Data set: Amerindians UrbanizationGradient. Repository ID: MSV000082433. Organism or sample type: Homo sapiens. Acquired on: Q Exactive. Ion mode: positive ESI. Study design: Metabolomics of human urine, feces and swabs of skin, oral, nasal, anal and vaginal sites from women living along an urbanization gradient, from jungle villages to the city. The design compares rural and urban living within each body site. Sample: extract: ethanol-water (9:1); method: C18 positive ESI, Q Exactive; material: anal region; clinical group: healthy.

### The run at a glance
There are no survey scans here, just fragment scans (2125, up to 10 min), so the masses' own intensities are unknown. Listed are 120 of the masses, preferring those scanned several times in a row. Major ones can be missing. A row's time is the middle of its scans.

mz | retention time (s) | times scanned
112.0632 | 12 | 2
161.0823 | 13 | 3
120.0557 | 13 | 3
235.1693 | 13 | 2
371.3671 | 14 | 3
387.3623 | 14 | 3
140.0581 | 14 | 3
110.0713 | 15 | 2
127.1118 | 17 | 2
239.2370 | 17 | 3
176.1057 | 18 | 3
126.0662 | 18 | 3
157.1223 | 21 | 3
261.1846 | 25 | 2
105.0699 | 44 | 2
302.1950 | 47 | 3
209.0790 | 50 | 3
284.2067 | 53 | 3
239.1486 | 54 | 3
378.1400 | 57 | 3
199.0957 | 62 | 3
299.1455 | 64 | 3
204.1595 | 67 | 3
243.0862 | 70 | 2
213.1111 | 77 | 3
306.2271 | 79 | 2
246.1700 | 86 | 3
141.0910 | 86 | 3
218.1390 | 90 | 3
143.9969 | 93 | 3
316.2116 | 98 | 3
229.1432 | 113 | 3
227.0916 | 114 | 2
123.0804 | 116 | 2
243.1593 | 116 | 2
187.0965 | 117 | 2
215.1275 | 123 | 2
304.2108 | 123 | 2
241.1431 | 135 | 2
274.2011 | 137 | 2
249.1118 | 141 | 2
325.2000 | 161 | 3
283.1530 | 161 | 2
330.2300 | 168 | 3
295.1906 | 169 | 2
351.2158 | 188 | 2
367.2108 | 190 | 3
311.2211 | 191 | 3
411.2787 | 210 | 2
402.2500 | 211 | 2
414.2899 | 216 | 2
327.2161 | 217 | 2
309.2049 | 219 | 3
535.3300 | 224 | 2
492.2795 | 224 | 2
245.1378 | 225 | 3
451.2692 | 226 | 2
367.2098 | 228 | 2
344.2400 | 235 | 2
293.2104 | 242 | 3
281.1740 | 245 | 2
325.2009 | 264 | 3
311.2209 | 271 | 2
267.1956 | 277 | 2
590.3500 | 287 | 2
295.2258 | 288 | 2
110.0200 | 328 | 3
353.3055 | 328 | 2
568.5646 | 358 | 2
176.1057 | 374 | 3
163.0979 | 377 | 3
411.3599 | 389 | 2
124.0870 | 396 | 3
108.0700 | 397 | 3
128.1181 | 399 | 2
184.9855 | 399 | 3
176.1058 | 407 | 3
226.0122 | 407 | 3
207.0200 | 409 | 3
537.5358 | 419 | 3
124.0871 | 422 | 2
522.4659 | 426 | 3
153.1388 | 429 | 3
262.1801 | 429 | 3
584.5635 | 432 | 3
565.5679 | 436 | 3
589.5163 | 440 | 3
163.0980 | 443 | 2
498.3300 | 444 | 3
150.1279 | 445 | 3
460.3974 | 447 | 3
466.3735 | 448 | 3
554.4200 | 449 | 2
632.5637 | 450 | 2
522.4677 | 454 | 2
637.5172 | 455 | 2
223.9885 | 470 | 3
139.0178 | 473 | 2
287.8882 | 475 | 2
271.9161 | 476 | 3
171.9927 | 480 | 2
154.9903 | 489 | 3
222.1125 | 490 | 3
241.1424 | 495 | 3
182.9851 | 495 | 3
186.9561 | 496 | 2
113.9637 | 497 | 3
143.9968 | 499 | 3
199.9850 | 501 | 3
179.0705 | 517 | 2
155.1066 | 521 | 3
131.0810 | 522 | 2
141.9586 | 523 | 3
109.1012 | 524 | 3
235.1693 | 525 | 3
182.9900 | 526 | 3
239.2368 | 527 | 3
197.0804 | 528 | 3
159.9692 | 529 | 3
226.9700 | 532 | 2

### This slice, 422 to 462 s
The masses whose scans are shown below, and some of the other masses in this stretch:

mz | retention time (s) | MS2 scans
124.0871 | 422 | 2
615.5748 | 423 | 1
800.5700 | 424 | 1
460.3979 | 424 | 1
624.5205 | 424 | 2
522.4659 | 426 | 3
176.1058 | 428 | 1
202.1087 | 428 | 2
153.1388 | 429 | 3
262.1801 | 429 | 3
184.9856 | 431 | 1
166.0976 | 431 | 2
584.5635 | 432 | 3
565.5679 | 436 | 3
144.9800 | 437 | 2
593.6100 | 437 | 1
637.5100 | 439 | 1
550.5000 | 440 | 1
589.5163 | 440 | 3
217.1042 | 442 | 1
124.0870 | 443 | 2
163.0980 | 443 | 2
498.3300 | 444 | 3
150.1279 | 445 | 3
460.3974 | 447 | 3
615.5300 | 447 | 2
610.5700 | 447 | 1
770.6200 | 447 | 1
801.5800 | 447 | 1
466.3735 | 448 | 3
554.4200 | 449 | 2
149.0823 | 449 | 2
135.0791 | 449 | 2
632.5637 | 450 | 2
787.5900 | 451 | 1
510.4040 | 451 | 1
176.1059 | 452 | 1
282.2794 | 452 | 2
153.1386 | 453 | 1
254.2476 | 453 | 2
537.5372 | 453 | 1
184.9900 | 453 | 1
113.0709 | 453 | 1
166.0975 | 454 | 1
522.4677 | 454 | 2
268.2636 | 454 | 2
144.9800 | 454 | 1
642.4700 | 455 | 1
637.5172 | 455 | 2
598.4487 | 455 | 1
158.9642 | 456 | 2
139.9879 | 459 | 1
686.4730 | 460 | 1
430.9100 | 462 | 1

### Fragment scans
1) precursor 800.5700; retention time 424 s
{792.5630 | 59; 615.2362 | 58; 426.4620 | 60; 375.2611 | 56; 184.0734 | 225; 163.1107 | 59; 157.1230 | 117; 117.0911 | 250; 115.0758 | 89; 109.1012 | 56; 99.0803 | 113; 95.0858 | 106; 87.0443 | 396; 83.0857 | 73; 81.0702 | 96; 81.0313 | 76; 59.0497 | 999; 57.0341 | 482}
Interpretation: By mass alone: 157.1230 C9H17O2+, 115.0758 C6H11O2+, 109.1012 C8H13+, 95.0858 C7H11+, 87.0443 C4H7O2+, 83.0857 C6H11+, 81.0702 C6H9+, 59.0497 C3H7O+, 57.0341 C3H5O+.

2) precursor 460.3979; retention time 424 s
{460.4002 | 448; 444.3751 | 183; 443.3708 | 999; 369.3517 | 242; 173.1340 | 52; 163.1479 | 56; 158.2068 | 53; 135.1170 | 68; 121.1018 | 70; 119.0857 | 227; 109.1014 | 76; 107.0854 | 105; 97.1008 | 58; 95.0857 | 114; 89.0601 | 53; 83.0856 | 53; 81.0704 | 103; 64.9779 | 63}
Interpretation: Tentative composition C30H54NS+.
Annotated peaks: 460.4002: precursor | 443.3708: C30H51S+ | 369.3517: C27H45+ | 163.1479: C12H19+ | 135.1170: C10H15+ | 119.0857: C9H11+ | 109.1014: C8H13+ | 107.0854: C8H11+ | 97.1008: C7H13+ | 95.0857: C7H11+ | 83.0856: C6H11+ | 81.0704: C6H9+

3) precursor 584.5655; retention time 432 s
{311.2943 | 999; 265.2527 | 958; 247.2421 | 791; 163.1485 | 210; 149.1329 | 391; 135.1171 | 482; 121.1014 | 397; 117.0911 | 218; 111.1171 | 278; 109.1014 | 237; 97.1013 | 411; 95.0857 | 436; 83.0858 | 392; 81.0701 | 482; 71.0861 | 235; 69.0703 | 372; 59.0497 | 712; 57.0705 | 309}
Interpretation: Ion C36H74NO4+, likely [M+NH4]+ of C36H70O4; structure open. Class: Fatty Acyls.
Annotated peaks: 311.2943: C20H39O2+ | 265.2527: C18H33O+ | 247.2421: C18H31+ | 163.1485: C12H19+ | 149.1329: C11H17+ | 135.1171: C10H15+ | 117.0911: C6H13O2+ | 111.1171: C8H15+ | 109.1014: C8H13+ | 97.1013: C7H13+ | 95.0857: C7H11+ | 83.0858: C6H11+ | 81.0701: C6H9+ | 71.0861: C5H11+ | 69.0703: C5H9+ | 59.0497: C3H7O+ | 57.0705: C4H9+

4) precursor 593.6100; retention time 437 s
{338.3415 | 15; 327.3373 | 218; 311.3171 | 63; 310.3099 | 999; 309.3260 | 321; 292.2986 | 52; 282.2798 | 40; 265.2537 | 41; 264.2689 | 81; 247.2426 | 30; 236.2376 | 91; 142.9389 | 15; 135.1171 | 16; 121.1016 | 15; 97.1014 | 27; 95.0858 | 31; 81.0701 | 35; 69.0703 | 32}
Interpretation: Formula candidates: C37H77N4O+ 0.14.

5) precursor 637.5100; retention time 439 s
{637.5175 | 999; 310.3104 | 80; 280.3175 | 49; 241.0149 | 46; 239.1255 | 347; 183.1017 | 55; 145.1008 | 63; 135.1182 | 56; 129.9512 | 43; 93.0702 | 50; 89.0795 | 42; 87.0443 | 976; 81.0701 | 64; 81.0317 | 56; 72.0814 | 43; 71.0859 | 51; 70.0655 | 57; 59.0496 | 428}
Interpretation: By mass alone: 145.1008 C11H13+, 93.0702 C7H9+, 87.0443 C4H7O2+, 81.0701 C6H9+, 71.0859 C5H11+, 70.0655 C4H8N+, 59.0496 C3H7O+.

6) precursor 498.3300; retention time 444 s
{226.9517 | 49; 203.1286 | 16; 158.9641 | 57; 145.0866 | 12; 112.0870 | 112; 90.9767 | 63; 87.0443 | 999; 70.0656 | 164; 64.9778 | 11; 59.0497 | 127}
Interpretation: Tentative composition C23H48NO10+. A better scan would help confirm this.
Annotated peaks: 87.0443: C4H7O2+ | 59.0497: C3H7O+

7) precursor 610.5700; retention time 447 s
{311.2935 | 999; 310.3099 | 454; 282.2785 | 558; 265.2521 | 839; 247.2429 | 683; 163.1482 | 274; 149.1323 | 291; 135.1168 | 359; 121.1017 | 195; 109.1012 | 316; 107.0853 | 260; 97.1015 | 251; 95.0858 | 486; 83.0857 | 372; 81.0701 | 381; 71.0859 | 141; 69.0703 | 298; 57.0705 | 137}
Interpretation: By mass alone: 163.1482 C12H19+, 149.1323 C11H17+, 135.1168 C10H15+, 109.1012 C8H13+, 107.0853 C8H11+, 97.1015 C7H13+, 95.0858 C7H11+, 83.0857 C6H11+, 81.0701 C6H9+, 71.0859 C5H11+, 69.0703 C5H9+, 57.0705 C4H9+.

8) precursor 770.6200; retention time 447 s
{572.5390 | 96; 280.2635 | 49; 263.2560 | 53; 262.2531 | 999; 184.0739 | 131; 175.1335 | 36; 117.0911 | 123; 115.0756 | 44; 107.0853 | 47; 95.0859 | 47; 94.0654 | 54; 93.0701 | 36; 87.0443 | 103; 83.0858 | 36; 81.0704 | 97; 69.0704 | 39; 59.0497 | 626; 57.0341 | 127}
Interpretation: Ion C44H84NO9+, likely [M+H]+ of C44H83NO9; structure open.
Annotated peaks: 572.5390: C38H70NO2+ | 280.2635: C18H34NO+ | 262.2531: C18H32N+ | 117.0911: C6H13O2+ | 115.0756: C6H11O2+ | 107.0853: C8H11+ | 95.0859: C7H11+ | 94.0654: C6H8N+ | 87.0443: C4H7O2+ | 81.0704: C6H9+ | 59.0497: C3H7O+ | 57.0341: C3H5O+

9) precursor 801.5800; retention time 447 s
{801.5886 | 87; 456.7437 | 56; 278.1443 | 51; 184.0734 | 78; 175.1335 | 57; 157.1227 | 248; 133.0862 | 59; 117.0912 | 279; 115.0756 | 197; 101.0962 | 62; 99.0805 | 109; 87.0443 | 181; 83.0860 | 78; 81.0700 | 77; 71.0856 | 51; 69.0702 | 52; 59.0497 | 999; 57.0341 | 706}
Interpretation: By mass alone: 157.1227 C9H17O2+, 117.0912 C6H13O2+, 115.0756 C6H11O2+, 101.0962 C6H13O+, 87.0443 C4H7O2+, 83.0860 C6H11+, 81.0700 C6H9+, 71.0856 C5H11+, 69.0702 C5H9+, 59.0497 C3H7O+, 57.0341 C3H5O+.

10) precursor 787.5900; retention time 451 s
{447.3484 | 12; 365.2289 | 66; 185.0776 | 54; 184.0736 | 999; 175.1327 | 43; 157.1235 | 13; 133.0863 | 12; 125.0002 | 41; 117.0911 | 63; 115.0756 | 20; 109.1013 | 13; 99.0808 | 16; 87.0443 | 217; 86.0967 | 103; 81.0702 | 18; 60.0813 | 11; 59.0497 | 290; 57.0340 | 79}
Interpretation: By mass alone: 117.0911 C6H13O2+, 87.0443 C4H7O2+, 86.0967 C5H12N+, 59.0497 C3H7O+, 57.0340 C3H5O+.

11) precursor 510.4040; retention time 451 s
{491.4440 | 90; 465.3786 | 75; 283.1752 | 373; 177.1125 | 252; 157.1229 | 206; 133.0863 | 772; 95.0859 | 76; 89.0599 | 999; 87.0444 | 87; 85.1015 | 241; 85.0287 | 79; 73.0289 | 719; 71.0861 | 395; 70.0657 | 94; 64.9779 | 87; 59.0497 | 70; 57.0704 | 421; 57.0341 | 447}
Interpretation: By mass alone: 157.1229 C9H17O2+, 95.0859 C7H11+, 89.0599 C4H9O2+, 87.0444 C4H7O2+, 85.1015 C6H13+, 85.0287 C4H5O2+, 73.0289 C3H5O2+, 71.0861 C5H11+, 70.0657 C4H8N+, 59.0497 C3H7O+, 57.0704 C4H9+, 57.0341 C3H5O+. Often a marker: 89.0599 (polyethylene glycol unit); isomers are possible.

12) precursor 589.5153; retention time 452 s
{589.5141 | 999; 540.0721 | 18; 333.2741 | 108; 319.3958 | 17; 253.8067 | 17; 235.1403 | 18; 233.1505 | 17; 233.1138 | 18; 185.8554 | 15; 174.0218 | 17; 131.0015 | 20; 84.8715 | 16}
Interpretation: Tentative composition C36H70NaO4+. A better scan would help confirm this.

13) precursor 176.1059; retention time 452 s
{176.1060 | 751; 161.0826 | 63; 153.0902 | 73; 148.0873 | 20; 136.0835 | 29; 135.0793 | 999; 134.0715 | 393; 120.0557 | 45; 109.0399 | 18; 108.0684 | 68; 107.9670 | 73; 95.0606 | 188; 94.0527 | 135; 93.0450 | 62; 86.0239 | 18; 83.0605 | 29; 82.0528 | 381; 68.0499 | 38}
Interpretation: Not annotated.

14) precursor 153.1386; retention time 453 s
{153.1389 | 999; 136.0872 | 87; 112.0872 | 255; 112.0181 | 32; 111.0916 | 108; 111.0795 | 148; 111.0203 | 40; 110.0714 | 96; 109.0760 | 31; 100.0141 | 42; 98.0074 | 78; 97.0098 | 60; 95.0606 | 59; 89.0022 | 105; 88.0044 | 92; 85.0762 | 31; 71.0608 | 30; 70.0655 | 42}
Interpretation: Ion formula C9H17N2+; adduct and structure open. A better scan would help confirm this.

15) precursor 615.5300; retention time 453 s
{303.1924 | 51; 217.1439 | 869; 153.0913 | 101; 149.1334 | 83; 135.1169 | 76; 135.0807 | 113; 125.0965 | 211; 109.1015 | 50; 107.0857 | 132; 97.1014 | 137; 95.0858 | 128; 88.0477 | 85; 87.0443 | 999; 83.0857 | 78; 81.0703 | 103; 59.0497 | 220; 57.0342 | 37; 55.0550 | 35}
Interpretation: Ion C38H72NaO4+, likely [M+Na]+ of C38H72O4; structure open. A better scan would help confirm this.
Annotated peaks: 303.1924: C17H28NaO3+ | 217.1439: C11H21O4+ | 153.0913: C9H13O2+ | 149.1334: C11H17+ | 135.1169: C10H15+ | 109.1015: C8H13+ | 107.0857: C8H11+ | 97.1014: C7H13+ | 95.0858: C7H11+ | 87.0443: C4H7O2+ | 83.0857: C6H11+ | 81.0703: C6H9+ | 59.0497: C3H7O+
Possible structures for C38H72O4 [M+Na]+ (probability): 14-[(Z)-octadec-9-enoyl]oxyicosanoic acid, CCCCCCCCC=CCCCCCCCC(=O)OC(CCCCCC)CCCCCCCCCCCCC(=O)O 0.05 | 9-[(Z)-octadec-9-enoyl]oxyicosanoic acid, CCCCCCCCC=CCCCCCCCC(=O)OC(CCCCCCCCCCC)CCCCCCCC(=O)O 0.04 | 12-[(Z)-octadec-9-enoyl]oxyicosanoic acid, CCCCCCCCC=CCCCCCCCC(=O)OC(CCCCCCCC)CCCCCCCCCCC(=O)O 0.04 | 7-[(Z)-octadec-9-enoyl]oxyicosanoic acid, CCCCCCCCC=CCCCCCCCC(=O)OC(CCCCCCCCCCCCC)CCCCCC(=O)O 0.04 | 5-[(Z)-octadec-9-enoyl]oxyicosanoic acid, CCCCCCCCC=CCCCCCCCC(=O)OC(CCCCCCCCCCCCCCC)CCCC(=O)O 0.03 | something else 0.80

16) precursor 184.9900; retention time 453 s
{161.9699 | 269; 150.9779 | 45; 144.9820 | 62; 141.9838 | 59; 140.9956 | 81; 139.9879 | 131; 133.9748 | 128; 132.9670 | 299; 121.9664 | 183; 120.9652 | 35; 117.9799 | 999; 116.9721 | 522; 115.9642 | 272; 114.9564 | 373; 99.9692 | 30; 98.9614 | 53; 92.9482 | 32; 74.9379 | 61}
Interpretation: Likely inorganic or metal-containing ion.

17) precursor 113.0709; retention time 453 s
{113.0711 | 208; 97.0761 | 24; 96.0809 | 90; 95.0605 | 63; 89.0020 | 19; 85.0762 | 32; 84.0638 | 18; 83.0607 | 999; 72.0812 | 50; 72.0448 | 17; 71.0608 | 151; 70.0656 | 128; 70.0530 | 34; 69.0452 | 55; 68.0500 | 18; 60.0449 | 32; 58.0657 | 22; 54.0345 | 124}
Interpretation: Ion C5H9N2O+, likely [M+H]+ of C5H8N2O; structure open.
Annotated peaks: 113.0711: precursor | 95.0605: C5H7N2+ | 83.0607: C4H7N2+ | 71.0608: C3H7N2+ | 70.0656: C4H8N+ | 69.0452: C3H5N2+ | 54.0345: C3H4N+

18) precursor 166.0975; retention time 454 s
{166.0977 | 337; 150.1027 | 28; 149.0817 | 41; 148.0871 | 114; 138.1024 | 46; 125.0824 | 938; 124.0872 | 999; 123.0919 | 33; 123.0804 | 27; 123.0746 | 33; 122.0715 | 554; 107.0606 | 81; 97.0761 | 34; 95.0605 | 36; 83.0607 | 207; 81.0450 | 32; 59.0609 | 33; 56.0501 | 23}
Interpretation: Ion C8H12N3O+, likely [M+H]+ of C8H11N3O; structure open.
Annotated peaks: 166.0977: precursor | 148.0871: C8H10N3+ | 138.1024: C7H12N3+ | 124.0872: C6H10N3+ | 122.0715: C6H8N3+ | 107.0606: C6H7N2+ | 83.0607: C4H7N2+
Possible structures for C8H11N3O [M+H]+ (probability): N-[(2-methylpyrimidin-4-yl)methyl]acetamide, CC(=O)NCc1ccnc(C)n1 0.05 | CC(=O)Cc1cnc(C)nc1N (in silico) 0.05 | Cc1ncc(CCC=O)c(N)n1 (in silico) 0.03 | something else 0.87

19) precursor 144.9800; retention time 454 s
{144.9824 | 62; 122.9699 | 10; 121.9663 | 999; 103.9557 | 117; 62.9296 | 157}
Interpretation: Likely inorganic or metal-containing ion. A better scan would help confirm this.

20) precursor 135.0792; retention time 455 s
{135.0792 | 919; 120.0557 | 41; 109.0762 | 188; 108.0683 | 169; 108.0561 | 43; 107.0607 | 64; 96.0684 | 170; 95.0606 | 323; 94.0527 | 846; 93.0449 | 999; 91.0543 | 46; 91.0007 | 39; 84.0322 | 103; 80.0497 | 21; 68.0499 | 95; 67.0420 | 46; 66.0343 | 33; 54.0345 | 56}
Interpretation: Mass differences fit HCN to 108.0683. By mass alone: 107.0607 C6H7N2+, 95.0606 C5H7N2+, 93.0449 C5H5N2+, 68.0499 C4H6N+.

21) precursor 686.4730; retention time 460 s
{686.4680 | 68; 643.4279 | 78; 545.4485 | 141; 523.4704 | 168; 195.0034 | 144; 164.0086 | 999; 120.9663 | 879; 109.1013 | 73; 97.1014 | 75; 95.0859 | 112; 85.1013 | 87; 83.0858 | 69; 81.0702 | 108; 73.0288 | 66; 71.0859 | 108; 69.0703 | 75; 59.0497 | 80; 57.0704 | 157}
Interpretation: Ion C35H70NNaO8P+, likely [M+Na]+ of C35H70NO8P; structure open. Class: Glycerophospholipids.
Annotated peaks: 686.4680: precursor | 195.0034: C3H9NaO6P+ | 164.0086: C2H8NNaO4P+ | 109.1013: C8H13+ | 97.1014: C7H13+ | 95.0859: C7H11+ | 85.1013: C6H13+ | 83.0858: C6H11+ | 81.0702: C6H9+ | 73.0288: C3H5O2+ | 71.0859: C5H11+ | 69.0703: C5H9+ | 59.0497: C3H7O+ | 57.0704: C4H9+

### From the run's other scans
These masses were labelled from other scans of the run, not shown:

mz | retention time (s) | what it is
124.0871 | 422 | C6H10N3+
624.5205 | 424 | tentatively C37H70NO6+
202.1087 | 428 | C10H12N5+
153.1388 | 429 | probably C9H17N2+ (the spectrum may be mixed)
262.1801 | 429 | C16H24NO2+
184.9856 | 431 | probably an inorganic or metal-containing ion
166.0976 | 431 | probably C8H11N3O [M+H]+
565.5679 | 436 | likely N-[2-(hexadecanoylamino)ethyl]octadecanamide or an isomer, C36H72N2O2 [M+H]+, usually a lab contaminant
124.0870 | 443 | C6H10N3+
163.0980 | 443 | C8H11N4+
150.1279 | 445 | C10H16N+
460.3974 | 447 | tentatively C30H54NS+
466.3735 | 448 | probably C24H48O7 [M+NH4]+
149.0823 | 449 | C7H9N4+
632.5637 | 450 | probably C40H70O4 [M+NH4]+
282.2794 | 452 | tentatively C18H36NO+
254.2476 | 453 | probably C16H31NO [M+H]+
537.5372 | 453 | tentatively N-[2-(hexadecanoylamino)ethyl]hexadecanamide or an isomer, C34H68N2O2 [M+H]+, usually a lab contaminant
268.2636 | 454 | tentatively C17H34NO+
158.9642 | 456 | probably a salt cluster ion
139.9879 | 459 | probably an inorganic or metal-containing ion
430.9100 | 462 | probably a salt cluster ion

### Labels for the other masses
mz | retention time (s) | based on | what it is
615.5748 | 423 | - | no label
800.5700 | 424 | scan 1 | no label
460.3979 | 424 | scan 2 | tentatively C30H54NS+
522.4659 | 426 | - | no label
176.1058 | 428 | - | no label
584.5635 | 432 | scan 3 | probably C36H70O4 [M+NH4]+
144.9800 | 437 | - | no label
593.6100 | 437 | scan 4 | no label
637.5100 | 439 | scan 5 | no label
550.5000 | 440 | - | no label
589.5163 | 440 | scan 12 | tentatively C36H70NaO4+
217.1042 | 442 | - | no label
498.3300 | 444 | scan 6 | tentatively C23H48NO10+
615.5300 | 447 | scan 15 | probably C38H72O4 [M+Na]+
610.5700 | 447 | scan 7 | no label
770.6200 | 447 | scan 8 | probably C44H83NO9 [M+H]+
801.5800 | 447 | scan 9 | no label
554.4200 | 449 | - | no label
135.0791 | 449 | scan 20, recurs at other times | no label (perhaps background, or a peak's tail)
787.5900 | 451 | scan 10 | no label
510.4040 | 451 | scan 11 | no label
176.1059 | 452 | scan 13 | no label
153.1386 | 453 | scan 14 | probably C9H17N2+
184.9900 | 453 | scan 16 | probably an inorganic or metal-containing ion
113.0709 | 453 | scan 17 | probably C5H8N2O [M+H]+
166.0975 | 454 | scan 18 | probably C8H11N3O [M+H]+
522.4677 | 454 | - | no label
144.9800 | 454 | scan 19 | probably an inorganic or metal-containing ion
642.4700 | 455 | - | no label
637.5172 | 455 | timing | probably [M+Na]+ of the molecule that gives 632.5637 (C40H70O4)
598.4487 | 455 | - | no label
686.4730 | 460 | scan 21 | probably C35H70NO8P [M+Na]+

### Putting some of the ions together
- At 450 s, 2 masses probably come from one molecule, C40H70O4: 632.5637 [M+NH4]+ and 637.5172 [M+Na]+.